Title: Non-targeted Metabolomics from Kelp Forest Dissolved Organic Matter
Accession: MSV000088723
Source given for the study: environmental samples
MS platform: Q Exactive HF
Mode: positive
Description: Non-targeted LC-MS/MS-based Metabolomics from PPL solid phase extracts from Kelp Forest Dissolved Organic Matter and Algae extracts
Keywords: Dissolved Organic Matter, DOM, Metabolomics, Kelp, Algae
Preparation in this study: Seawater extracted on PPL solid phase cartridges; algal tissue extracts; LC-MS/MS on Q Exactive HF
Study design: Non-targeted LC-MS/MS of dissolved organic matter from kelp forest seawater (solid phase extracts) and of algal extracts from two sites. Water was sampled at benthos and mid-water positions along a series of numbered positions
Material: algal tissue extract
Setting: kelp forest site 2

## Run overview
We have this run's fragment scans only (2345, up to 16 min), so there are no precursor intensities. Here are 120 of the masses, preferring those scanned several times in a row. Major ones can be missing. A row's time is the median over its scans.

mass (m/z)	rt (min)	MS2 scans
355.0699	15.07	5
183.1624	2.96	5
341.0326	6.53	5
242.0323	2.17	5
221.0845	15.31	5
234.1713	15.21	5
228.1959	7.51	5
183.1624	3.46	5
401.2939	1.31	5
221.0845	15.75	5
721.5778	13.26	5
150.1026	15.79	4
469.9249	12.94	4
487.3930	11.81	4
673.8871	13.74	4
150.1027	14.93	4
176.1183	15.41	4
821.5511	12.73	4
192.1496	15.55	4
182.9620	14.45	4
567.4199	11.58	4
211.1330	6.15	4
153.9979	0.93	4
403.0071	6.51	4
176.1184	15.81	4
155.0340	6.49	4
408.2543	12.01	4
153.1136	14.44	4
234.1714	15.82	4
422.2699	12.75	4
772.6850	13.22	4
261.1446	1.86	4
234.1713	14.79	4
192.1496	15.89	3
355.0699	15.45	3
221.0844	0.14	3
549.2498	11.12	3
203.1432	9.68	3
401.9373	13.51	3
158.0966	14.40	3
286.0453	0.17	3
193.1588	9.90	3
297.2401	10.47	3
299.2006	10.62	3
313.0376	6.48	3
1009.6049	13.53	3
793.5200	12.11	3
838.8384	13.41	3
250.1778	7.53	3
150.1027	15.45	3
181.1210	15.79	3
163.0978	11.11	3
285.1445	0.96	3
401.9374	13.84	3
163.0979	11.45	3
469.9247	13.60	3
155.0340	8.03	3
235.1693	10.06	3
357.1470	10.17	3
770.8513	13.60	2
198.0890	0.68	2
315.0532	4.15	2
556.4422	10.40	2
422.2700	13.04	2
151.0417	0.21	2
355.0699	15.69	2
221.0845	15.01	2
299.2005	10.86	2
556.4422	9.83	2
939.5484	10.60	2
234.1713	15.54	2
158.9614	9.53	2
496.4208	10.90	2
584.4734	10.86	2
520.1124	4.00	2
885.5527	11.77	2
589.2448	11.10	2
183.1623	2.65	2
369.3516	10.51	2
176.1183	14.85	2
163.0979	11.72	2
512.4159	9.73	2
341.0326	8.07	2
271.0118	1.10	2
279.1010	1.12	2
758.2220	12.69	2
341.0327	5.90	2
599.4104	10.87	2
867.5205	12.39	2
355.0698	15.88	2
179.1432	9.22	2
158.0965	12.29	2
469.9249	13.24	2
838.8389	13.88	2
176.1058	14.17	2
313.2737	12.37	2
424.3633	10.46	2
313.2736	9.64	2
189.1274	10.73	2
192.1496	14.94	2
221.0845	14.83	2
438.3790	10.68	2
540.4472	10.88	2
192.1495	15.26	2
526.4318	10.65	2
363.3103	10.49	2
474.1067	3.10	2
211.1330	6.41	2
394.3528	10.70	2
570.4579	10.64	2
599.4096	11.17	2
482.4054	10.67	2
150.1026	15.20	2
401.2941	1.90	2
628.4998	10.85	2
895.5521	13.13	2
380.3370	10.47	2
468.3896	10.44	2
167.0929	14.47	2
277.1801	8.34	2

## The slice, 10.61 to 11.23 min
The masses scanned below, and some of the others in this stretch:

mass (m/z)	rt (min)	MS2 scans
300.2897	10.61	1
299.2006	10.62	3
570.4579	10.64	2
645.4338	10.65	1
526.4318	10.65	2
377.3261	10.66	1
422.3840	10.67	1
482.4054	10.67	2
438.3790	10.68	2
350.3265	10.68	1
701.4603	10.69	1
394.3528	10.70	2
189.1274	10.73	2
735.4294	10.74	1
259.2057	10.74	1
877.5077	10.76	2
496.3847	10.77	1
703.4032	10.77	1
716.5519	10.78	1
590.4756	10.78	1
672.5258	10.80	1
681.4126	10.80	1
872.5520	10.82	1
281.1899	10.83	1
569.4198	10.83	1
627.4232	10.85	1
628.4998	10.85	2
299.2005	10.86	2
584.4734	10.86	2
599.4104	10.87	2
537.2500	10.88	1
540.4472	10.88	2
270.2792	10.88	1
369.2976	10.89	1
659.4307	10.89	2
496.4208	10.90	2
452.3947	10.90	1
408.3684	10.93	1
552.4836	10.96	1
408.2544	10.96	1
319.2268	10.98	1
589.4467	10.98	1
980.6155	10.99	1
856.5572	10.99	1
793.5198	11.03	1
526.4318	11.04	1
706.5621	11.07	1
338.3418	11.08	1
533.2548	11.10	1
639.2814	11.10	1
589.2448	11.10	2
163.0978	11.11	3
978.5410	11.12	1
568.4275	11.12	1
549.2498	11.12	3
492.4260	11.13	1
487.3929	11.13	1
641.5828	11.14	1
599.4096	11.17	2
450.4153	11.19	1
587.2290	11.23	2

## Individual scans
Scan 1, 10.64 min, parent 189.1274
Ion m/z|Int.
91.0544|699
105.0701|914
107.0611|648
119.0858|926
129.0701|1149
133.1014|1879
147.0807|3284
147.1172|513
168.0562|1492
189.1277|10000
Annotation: Composition C13H17O+; not identified further. Confidence 0.99.
Peaks:
91.0544 C7H7+
105.0701 C8H9+
119.0858 C9H11+
129.0701 C10H9+
133.1014 C10H13+
147.0807 C10H11O+
147.1172 C11H15+
189.1277 precursor
Candidates, with the chance of each:
9% 2-[(4-propan-2-ylphenyl)methyl]prop-2-enal, C=C(C=O)Cc1ccc(C(C)C)cc1 as [M+H]+
5% 4-(4-isopropylphenyl)butanoic acid, CC(C)c1ccc(CCCC(=O)O)cc1 as [M+H-H2O]+
86% something else

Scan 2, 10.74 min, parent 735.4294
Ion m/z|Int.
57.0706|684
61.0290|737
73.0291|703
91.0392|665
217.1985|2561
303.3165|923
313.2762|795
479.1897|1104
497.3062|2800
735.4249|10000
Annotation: Small ions: 91.0392 C3H7O3+, 73.0291 C3H5O2+, 61.0290 C2H5O2+.

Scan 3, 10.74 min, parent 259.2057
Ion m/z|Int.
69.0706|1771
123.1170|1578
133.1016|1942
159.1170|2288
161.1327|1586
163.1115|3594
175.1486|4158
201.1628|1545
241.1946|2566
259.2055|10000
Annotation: Composition C18H27O+; not identified further. Confidence 1.00.
Peaks:
69.0706 C5H9+
123.1170 C9H15+
133.1016 C10H13+
159.1170 C12H15+
161.1327 C12H17+
163.1115 C11H15O+
175.1486 C13H19+
259.2055 precursor

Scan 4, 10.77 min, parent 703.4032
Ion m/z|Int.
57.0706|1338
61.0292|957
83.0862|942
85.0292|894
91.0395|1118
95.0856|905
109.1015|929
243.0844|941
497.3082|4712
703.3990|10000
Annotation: Small ions: 109.1015 C8H13+, 95.0856 C7H11+, 91.0395 C3H7O3+, 83.0862 C6H11+.

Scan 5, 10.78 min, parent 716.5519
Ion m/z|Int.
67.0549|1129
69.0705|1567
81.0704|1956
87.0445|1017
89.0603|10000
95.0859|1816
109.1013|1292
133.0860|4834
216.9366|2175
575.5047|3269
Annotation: C36H78NO12+; most likely C36H74O12 as [M+NH4]+. No structure assigned. Confidence 0.74.
Peaks:
67.0549 C5H7+
69.0705 C5H9+
81.0704 C6H9+
87.0445 C4H7O2+
89.0603 C4H9O2+
95.0859 C7H11+
109.1013 C8H13+
133.0860 C6H13O3+

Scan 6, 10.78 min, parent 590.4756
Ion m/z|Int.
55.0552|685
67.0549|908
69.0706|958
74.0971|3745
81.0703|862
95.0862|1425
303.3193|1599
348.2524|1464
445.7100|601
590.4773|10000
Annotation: C34H65NNaO5+; most likely C34H65NO5 as [M+Na]+. No structure assigned. Another ion of the same compound would help confirm this. Confidence 0.91.
Peaks:
55.0552 C4H7+
67.0549 C5H7+
69.0706 C5H9+
74.0971 C4H12N+
81.0703 C6H9+
95.0862 C7H11+
348.2524 C19H35NNaO3+
590.4773 precursor

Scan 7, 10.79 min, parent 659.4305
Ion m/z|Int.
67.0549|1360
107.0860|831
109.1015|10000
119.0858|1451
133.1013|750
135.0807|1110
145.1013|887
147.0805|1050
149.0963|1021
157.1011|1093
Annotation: Neutral formula C42H58O6 ([M+H]+); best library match Fucoxanthin, SMILES CC(=O)OC1CC(C)(C)C(=C=CC(C)=CC=CC(C)=CC=CC=C(C)C=CC=C(C)C(=O)CC23OC2(C)CC(O)CC3(C)C)C(C)(O)C1.
Peaks:
67.0549 C5H7+
107.0860 C8H11+
109.1015 C8H13+
119.0858 C9H11+
133.1013 C10H13+
135.0807 C9H11O+
145.1013 C11H13+
147.0805 C10H11O+
149.0963 C10H13O+
157.1011 C12H13+

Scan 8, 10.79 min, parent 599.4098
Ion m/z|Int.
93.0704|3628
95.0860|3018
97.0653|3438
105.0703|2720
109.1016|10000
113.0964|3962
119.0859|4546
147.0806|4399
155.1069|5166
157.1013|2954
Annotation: Composition C40H55O4+; not identified further. Confidence 0.92.
Peaks:
93.0704 C7H9+
95.0860 C7H11+
97.0653 C6H9O+
105.0703 C8H9+
109.1016 C8H13+
113.0964 C7H13O+
119.0859 C9H11+
147.0806 C10H11O+
155.1069 C9H15O2+
157.1013 C12H13+

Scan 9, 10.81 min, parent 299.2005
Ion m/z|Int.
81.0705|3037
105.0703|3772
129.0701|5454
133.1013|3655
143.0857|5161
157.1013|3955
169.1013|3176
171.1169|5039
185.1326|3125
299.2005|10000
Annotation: Composition C20H27O2+; not identified further. Confidence 1.00.
Peaks:
81.0705 C6H9+
105.0703 C8H9+
129.0701 C10H9+
133.1013 C10H13+
143.0857 C11H11+
157.1013 C12H13+
169.1013 C13H13+
171.1169 C13H15+
185.1326 C14H17+
299.2005 precursor

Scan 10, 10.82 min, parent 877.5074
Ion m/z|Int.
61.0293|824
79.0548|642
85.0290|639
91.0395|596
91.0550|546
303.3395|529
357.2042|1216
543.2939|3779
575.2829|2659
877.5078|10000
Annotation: Small ions: 91.0550 C7H7+, 91.0395 C3H7O3+, 85.0290 C4H5O2+, 79.0548 C6H7+.

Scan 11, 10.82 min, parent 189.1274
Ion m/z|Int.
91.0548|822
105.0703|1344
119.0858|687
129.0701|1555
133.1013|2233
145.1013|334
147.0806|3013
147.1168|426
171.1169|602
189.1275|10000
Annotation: Composition C13H17O+; not identified further. Confidence 1.00.
Peaks:
91.0548 C7H7+
105.0703 C8H9+
119.0858 C9H11+
129.0701 C10H9+
133.1013 C10H13+
145.1013 C11H13+
147.0806 C10H11O+
147.1168 C11H15+
171.1169 C13H15+
189.1275 precursor

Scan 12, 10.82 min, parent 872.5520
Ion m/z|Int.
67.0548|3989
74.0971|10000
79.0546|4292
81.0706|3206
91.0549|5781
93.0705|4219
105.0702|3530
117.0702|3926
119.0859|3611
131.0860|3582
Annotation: Small ions: 131.0860 C10H11+, 119.0859 C9H11+, 117.0702 C9H9+, 105.0702 C8H9+, 93.0705 C7H9+, 91.0549 C7H7+, 81.0706 C6H9+, 79.0546 C6H7+, 74.0971 C4H12N+, 67.0548 C5H7+.

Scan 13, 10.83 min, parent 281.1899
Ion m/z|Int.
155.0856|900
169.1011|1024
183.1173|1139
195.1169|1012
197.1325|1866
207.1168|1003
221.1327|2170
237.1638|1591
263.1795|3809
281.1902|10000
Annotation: Composition C20H25O+; not identified further. Confidence 0.99.
Peaks:
155.0856 C12H11+
169.1011 C13H13+
183.1173 C14H15+
195.1169 C15H15+
197.1325 C15H17+
207.1168 C16H15+
221.1327 C17H17+
237.1638 C18H21+
263.1795 C20H23+
281.1902 precursor

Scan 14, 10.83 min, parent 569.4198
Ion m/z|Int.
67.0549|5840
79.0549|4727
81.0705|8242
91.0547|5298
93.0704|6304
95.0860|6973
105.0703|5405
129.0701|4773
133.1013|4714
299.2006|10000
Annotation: Ion formula probably C36H57O5+. Confidence 0.70.
Peaks:
67.0549 C5H7+
79.0549 C6H7+
81.0705 C6H9+
91.0547 C7H7+
93.0704 C7H9+
95.0860 C7H11+
105.0703 C8H9+
129.0701 C10H9+
133.1013 C10H13+
299.2006 C20H27O2+

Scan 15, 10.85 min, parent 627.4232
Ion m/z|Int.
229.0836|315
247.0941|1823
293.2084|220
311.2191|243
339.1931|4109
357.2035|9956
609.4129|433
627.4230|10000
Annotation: Ion formula probably C36H60NaO7+.

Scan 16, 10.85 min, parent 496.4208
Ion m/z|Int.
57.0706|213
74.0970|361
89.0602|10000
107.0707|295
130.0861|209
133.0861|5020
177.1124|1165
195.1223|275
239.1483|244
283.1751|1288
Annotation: C26H58NO7+; most likely C26H54O7 as [M+NH4]+. No structure assigned. Confidence 0.91.
Peaks:
283.1751 C12H27O7+

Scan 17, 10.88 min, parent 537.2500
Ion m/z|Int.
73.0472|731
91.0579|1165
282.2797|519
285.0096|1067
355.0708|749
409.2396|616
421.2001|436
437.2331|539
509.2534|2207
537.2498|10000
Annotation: Likely siloxane background ion. Confidence 0.95.

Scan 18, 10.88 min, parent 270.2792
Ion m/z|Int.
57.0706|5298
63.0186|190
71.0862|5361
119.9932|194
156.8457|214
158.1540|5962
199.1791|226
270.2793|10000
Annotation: C17H36NO+; most likely C17H35NO as [M+H]+. No structure assigned. Confidence 0.97.
Peaks:
57.0706 C4H9+
71.0862 C5H11+
158.1540 C9H20NO+
270.2793 precursor
Candidates for C17H35NO [M+H]+, with the chance of each:
28% N,N-bis(2-ethylhexyl)formamide, CCCCC(CC)CN(C=O)CC(CC)CCCC
6% N,N-dioctylformamide, CCCCCCCCN(C=O)CCCCCCCC
4% N-octylnonanamide, CCCCCCCCNC(=O)CCCCCCCC
62% something else

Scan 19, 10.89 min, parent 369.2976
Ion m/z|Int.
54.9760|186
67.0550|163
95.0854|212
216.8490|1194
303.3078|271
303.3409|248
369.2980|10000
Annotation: Ion formula probably C20H42NaO4+. Another ion of the same compound would help confirm this.

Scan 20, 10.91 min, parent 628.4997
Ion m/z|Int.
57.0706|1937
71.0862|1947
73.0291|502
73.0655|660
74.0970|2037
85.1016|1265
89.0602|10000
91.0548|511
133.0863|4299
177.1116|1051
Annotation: Composition C32H70NO10+; not identified further. Confidence 0.99.
Peaks:
57.0706 C4H9+
71.0862 C5H11+
73.0291 C3H5O2+
73.0655 C4H9O+
85.1016 C6H13+
89.0602 C4H9O2+
91.0548 C7H7+
133.0863 C6H13O3+

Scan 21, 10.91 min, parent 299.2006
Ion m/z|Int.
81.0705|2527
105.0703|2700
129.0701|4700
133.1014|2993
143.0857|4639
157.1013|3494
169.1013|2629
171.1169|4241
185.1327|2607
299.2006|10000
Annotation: Composition C20H27O2+; not identified further. Confidence 1.00.
Peaks:
81.0705 C6H9+
105.0703 C8H9+
129.0701 C10H9+
133.1014 C10H13+
143.0857 C11H11+
157.1013 C12H13+
169.1013 C13H13+
171.1169 C13H15+
185.1327 C14H17+
299.2006 precursor

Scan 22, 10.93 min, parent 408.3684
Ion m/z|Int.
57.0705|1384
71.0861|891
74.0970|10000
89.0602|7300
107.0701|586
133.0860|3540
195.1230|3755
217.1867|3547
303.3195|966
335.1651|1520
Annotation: Composition C22H50NO5+; not identified further. Confidence 0.97.
Peaks:
57.0705 C4H9+
71.0861 C5H11+
107.0701 C4H11O3+
195.1230 C8H19O5+

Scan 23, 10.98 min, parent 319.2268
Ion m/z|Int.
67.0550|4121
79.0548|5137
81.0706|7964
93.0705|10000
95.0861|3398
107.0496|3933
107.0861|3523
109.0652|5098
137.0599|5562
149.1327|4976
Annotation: Composition C20H31O3+; not identified further. Confidence 1.00.
Peaks:
67.0550 C5H7+
79.0548 C6H7+
81.0706 C6H9+
93.0705 C7H9+
95.0861 C7H11+
107.0496 C7H7O+
107.0861 C8H11+
109.0652 C7H9O+
137.0599 C8H9O2+
149.1327 C11H17+

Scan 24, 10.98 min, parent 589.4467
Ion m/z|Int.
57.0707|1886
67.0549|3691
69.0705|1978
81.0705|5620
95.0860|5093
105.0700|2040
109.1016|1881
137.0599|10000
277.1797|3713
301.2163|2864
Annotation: Ion formula probably C36H61O6+. Confidence 0.89.
Peaks:
57.0707 C4H9+
67.0549 C5H7+
69.0705 C5H9+
81.0705 C6H9+
95.0860 C7H11+
105.0700 C8H9+
109.1016 C8H13+
137.0599 C8H9O2+
277.1797 C17H25O3+
301.2163 C20H29O2+

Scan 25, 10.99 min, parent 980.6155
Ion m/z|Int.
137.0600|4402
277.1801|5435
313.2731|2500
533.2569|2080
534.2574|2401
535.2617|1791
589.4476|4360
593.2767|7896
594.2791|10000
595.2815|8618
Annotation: Small ions: 137.0600 C8H9O2+.

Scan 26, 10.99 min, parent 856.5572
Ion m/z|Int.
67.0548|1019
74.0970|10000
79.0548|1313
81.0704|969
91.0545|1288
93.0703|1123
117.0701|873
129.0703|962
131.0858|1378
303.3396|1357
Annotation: Small ions: 131.0858 C10H11+, 129.0703 C10H9+, 117.0701 C9H9+, 93.0703 C7H9+, 91.0545 C7H7+, 81.0704 C6H9+, 79.0548 C6H7+, 74.0970 C4H12N+, 67.0548 C5H7+.

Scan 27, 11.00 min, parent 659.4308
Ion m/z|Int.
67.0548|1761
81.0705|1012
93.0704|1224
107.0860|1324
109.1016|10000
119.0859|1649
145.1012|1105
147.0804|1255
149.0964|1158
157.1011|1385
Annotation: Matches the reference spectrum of Fucoxanthin. Formula C42H58O6, ion [M+H]+, structure CC(=O)OC1CC(C)(C)C(=C=CC(C)=CC=CC(C)=CC=CC=C(C)C=CC=C(C)C(=O)CC23OC2(C)CC(O)CC3(C)C)C(C)(O)C1.
Peaks:
67.0548 C5H7+
81.0705 C6H9+
93.0704 C7H9+
107.0860 C8H11+
109.1016 C8H13+
119.0859 C9H11+
145.1012 C11H13+
147.0804 C10H11O+
149.0964 C10H13O+
157.1011 C12H13+

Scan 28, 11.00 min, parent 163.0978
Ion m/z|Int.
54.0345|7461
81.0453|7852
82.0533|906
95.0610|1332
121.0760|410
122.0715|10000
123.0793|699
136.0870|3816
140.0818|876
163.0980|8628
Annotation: Composition C8H11N4+; not identified further. Confidence 1.00.
Peaks:
54.0345 C3H4N+
81.0453 C4H5N2+
95.0610 C5H7N2+
121.0760 C7H9N2+
122.0715 C6H8N3+
136.0870 C7H10N3+
163.0980 precursor

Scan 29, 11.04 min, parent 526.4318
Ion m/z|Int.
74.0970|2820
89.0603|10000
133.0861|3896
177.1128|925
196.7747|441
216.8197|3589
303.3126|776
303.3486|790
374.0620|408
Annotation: Composition C27H60NO8+; not identified further. Confidence 0.91.

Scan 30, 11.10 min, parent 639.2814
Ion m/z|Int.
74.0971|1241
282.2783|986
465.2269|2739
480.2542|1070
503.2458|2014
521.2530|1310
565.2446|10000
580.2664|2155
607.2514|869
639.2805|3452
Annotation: Ion formula probably C36H39N4O7+. Confidence 0.61.
Peaks:
74.0971 C4H12N+
465.2269 C26H31N3O5+•
480.2542 C32H34NO3+
503.2458 C32H31N4O2+
521.2530 C29H35N3O6+•
565.2446 C33H33N4O5+
639.2805 precursor

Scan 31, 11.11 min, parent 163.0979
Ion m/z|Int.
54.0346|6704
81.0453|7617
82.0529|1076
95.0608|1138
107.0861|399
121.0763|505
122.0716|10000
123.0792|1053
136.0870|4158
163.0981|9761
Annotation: Composition C8H11N4+; not identified further. Confidence 1.00.
Peaks:
54.0346 C3H4N+
81.0453 C4H5N2+
95.0608 C5H7N2+
121.0763 C7H9N2+
122.0716 C6H8N3+
123.0792 C6H9N3+•
136.0870 C7H10N3+
163.0981 precursor

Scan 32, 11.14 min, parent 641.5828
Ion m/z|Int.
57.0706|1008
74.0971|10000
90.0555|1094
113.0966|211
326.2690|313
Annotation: Small ions: 90.0555 C3H8NO2+, 74.0971 C4H12N+. Tentative formulas, best first: C38H77N2O5+, score 0.42.

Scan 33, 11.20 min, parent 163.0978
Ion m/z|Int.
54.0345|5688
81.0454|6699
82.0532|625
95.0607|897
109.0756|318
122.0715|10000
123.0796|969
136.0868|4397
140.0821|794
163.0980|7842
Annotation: Composition C8H11N4+; not identified further. Confidence 1.00.
Peaks:
54.0345 C3H4N+
81.0454 C4H5N2+
95.0607 C5H7N2+
122.0715 C6H8N3+
136.0868 C7H10N3+
163.0980 precursor

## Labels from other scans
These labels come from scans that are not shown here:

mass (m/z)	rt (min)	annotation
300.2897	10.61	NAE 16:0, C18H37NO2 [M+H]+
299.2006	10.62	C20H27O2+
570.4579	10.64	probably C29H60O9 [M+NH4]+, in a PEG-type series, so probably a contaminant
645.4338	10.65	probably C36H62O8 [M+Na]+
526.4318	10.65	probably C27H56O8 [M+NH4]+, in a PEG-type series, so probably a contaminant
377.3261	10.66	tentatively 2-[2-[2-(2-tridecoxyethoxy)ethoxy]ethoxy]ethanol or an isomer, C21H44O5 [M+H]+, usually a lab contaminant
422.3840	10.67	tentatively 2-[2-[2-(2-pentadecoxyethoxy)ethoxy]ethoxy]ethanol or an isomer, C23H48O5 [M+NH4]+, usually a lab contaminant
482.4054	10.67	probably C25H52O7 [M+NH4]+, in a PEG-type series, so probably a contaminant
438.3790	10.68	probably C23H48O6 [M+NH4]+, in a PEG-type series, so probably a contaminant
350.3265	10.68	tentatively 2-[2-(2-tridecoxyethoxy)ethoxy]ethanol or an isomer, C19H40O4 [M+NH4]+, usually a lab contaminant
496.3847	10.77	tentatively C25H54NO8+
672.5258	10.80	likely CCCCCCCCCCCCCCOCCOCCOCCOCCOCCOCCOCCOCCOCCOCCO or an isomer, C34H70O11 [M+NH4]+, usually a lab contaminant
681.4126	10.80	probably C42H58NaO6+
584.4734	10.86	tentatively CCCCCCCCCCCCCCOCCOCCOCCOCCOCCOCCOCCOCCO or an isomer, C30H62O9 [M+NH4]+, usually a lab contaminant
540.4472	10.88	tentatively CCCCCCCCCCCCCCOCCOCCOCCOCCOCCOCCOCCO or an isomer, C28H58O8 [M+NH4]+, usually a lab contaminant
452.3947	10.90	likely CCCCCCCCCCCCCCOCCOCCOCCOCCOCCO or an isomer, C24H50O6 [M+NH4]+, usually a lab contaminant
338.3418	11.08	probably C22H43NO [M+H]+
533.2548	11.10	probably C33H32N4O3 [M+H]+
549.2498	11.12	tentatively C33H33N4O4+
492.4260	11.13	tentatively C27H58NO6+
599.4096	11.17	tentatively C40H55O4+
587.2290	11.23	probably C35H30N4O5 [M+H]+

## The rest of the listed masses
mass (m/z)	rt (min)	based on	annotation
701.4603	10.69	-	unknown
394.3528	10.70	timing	probably [M+NH4]+ of the molecule that gives 377.3261 (C21H44O5), usually a lab contaminant
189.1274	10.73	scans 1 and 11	C13H17O+
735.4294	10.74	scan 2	unknown
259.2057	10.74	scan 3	C18H27O+
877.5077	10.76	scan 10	unknown
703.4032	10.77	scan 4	unknown
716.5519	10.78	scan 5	probably C36H74O12 [M+NH4]+, in a PEG-type series, so probably a contaminant
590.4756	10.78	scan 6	probably C34H65NO5 [M+Na]+
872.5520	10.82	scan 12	unknown
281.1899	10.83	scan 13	C20H25O+
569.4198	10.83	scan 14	tentatively C36H57O5+
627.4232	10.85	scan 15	tentatively C36H60NaO7+
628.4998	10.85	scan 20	C32H70NO10+, in a PEG-type series, so probably a contaminant
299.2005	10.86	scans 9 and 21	C20H27O2+
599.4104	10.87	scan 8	C40H55O4+
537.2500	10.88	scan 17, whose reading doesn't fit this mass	unknown
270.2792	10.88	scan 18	probably C17H35NO [M+H]+
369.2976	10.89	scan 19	tentatively C20H42NaO4+
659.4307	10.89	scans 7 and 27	putatively Fucoxanthin, C42H58O6 [M+H]+
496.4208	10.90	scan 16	probably C26H54O7 [M+NH4]+, in a PEG-type series, so probably a contaminant
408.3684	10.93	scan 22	C22H50NO5+, in a PEG-type series, so probably a contaminant
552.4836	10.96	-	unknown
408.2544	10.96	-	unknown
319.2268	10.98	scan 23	C20H31O3+
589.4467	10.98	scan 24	tentatively C36H61O6+
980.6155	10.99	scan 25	unknown
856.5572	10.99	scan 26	unknown
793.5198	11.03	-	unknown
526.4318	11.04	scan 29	C27H60NO8+, in a PEG-type series, so probably a contaminant
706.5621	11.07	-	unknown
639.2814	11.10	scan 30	tentatively C36H39N4O7+
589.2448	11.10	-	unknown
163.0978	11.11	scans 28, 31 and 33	C8H11N4+
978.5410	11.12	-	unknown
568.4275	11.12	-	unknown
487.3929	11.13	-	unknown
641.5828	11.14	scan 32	unknown
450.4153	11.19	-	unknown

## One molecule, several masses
- At 10.66 min, 2 masses probably come from one molecule, tentatively 2-[2-[2-(2-tridecoxyethoxy)ethoxy]ethoxy]ethanol or an isomer (C21H44O5), usually a lab contaminant: 377.3261 [M+H]+ and 394.3528 [M+NH4]+.